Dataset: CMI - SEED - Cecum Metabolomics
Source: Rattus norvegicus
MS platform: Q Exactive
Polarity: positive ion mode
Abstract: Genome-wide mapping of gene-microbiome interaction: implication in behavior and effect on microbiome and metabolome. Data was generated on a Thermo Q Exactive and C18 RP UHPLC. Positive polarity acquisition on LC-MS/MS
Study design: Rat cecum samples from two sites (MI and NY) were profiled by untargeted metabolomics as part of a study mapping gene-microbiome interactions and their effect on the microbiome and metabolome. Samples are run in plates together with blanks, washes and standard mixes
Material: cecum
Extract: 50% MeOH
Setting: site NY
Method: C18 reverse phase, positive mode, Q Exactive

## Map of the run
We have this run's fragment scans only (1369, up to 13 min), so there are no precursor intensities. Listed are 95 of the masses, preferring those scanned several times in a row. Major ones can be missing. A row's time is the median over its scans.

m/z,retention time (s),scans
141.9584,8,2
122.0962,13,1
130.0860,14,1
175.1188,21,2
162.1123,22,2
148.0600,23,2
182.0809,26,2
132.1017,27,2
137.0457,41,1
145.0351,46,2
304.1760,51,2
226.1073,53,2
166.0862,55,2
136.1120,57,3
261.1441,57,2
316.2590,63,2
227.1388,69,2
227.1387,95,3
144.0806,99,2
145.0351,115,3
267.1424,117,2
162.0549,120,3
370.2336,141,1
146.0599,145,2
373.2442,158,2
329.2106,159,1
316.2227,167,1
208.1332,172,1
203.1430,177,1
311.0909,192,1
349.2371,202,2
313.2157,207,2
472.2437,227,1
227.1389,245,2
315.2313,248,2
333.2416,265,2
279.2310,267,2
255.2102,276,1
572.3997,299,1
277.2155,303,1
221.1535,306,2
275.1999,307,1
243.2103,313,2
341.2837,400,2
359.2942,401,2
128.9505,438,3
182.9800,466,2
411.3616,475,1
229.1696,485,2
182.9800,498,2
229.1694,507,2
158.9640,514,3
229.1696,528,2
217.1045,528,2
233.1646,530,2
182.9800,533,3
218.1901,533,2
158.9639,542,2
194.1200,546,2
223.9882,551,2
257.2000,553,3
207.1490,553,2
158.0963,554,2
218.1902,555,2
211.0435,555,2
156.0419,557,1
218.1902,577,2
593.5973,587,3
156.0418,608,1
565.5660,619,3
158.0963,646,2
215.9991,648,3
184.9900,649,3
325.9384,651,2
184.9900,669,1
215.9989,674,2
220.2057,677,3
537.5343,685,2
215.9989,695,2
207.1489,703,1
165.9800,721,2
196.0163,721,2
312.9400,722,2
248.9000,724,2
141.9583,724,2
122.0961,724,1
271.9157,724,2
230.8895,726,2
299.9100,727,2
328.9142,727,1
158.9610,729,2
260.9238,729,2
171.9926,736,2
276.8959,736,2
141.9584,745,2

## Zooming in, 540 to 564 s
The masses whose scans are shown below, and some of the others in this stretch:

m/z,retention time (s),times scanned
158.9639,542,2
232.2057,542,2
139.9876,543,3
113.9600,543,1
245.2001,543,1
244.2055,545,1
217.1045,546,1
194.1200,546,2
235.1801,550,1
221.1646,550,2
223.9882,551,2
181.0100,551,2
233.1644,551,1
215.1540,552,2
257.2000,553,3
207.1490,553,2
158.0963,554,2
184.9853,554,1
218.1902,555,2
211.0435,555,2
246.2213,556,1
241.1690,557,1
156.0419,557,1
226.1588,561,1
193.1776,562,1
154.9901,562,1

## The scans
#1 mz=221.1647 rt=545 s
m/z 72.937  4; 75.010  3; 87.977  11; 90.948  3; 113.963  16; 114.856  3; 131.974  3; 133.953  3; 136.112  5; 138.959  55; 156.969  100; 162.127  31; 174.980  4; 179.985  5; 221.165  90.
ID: Likely inorganic or metal-containing ion. (p = 0.80)

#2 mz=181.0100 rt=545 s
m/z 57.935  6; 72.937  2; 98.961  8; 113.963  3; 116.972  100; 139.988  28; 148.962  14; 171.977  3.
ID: Likely inorganic or metal-containing ion. (p = 0.80)

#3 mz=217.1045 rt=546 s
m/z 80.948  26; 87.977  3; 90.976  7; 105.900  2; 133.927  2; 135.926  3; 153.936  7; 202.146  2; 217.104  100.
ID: Likely inorganic or metal-containing ion. (p = 0.80)

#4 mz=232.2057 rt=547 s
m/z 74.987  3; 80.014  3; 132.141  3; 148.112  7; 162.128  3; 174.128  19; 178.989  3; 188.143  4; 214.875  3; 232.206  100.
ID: Likely formula C16H25N ([M+H]+, ion C16H26N+). (p = 0.84)

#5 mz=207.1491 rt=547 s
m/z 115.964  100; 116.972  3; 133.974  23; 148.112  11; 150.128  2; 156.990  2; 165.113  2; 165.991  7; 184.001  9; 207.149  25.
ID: Tentative composition C12H19N2O+. This ion alone may not settle the call. Much of the strong signal is not assigned to this ion.

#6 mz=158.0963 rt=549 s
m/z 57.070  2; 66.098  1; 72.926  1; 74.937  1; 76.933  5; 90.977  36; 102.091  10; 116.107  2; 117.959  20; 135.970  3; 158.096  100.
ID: Likely inorganic or metal-containing ion. A better scan would help confirm this. (p = 0.78)

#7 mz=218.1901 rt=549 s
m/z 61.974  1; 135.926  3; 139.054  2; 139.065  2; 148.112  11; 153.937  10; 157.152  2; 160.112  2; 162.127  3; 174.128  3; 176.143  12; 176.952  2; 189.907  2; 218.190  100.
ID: Losses from the precursor: C3H6 to 176.143, C4H8 to 162.127. Tentative composition C15H24N+. (p = 0.63).
Candidates for C15H23N [M+H]+, with the chance of each:
3,5,5,8,8-pentamethyl-6,7-dihydronaphthalen-2-amine, Cc1cc2c(cc1N)C(C)(C)CCC2(C)C (0.21)
Myrmicarin 217, CCCc1c(CC)c2n3c1CCC3CCC2 (0.15)
something else (0.64)

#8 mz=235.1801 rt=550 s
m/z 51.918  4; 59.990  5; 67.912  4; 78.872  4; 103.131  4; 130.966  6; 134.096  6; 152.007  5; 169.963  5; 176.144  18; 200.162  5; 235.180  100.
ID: Tentative composition C14H23N2O+. A better scan would help confirm this.

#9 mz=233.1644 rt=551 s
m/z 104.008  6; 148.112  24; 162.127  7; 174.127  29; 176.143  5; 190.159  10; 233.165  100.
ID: Losses from the precursor: HNCO to 190.159. Likely formula C14H20N2O ([M+H]+, ion C14H21N2O+). (p = 0.80)

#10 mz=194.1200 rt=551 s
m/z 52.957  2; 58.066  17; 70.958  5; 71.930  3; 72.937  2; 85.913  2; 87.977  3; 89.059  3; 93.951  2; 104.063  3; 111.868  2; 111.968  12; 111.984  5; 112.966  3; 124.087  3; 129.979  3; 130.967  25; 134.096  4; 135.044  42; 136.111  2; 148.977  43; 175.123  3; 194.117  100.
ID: Likely formula C11H15NO2 ([M+H]+, ion C11H16NO2+).

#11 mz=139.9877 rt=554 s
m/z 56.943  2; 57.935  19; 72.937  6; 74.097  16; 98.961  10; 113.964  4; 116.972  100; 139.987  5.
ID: Likely inorganic or metal-containing ion. (p = 0.80)

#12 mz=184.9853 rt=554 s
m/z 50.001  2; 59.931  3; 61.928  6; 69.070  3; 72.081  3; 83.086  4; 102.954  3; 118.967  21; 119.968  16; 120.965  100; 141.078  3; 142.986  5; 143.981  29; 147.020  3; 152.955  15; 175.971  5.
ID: Likely inorganic or metal-containing ion. (p = 0.80)

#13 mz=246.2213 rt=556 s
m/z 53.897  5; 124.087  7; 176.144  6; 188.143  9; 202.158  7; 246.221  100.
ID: Likely formula C17H27N ([M+H]+, ion C17H28N+). (p = 0.80).
Candidates for C17H27N [M+H]+, with the chance of each:
CCC(C)C1CC(C)C(C)c2cc(NC)ccc21 (0.05)
4-butan-2-yl-5-ethyl-2-methyl-3-pent-1-en-3-ylpyridine, C=CC(CC)c1c(C)ncc(CC)c1C(C)CC (0.03)
N,N-diethyl-3-[(E)-hept-3-en-4-yl]aniline, CCC=C(CCC)c1cccc(N(CC)CC)c1 (0.03)
something else (0.89)

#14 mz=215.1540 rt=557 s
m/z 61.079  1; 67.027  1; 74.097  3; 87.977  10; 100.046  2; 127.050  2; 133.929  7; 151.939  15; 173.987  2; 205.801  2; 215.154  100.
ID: Likely inorganic or metal-containing ion. (p = 0.80)

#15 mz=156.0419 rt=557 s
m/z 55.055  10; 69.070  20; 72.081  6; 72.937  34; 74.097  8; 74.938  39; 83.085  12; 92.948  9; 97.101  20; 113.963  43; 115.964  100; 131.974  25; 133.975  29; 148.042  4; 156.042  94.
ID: Likely inorganic or metal-containing ion. A better scan would help confirm this. (p = 0.78)

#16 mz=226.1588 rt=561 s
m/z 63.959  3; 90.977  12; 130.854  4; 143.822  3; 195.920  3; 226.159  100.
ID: Tentative composition C16H20N+. A better scan would help confirm this.

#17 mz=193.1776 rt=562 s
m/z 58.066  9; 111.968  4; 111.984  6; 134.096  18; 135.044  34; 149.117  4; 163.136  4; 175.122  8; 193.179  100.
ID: Tentative composition C13H22N+. What was isolated is the M+1 isotope of that ion.

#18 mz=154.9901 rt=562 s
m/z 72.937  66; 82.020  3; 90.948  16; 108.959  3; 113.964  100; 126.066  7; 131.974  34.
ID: Likely inorganic or metal-containing ion. (p = 0.80)

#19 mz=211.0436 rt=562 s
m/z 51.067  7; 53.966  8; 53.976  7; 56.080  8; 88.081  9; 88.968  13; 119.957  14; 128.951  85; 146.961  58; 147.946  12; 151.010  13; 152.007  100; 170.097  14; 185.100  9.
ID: Likely inorganic or metal-containing ion. (p = 0.80)

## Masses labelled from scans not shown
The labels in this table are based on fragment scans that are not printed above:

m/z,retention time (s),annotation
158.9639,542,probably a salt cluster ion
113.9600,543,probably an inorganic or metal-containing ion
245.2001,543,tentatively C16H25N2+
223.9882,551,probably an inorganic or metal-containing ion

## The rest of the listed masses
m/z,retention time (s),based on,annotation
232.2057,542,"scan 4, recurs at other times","probably C16H25N [M+H]+ (perhaps background, or a peak's tail)"
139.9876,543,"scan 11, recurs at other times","probably an inorganic or metal-containing ion (perhaps background, or a peak's tail)"
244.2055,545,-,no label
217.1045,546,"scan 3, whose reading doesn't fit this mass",no label
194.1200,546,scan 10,probably C11H15NO2 [M+H]+
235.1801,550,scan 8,tentatively C14H23N2O+
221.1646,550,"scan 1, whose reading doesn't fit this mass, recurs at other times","no label (perhaps background, or a peak's tail)"
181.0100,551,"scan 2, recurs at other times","probably an inorganic or metal-containing ion (perhaps background, or a peak's tail)"
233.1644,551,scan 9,probably C14H20N2O [M+H]+
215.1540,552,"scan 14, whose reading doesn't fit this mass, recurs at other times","no label (perhaps background, or a peak's tail)"
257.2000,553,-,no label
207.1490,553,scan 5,tentatively C12H19N2O+ (the spectrum may be mixed)
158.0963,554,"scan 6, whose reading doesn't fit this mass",no label
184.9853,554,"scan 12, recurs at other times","probably an inorganic or metal-containing ion (perhaps background, or a peak's tail)"
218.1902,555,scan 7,tentatively C15H24N+
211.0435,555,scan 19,probably an inorganic or metal-containing ion
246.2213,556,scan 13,probably C17H27N [M+H]+
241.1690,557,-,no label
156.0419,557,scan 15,probably an inorganic or metal-containing ion
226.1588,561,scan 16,tentatively C16H20N+
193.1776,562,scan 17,perhaps an isotope peak of C13H22N+
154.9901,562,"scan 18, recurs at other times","probably an inorganic or metal-containing ion (perhaps background, or a peak's tail)"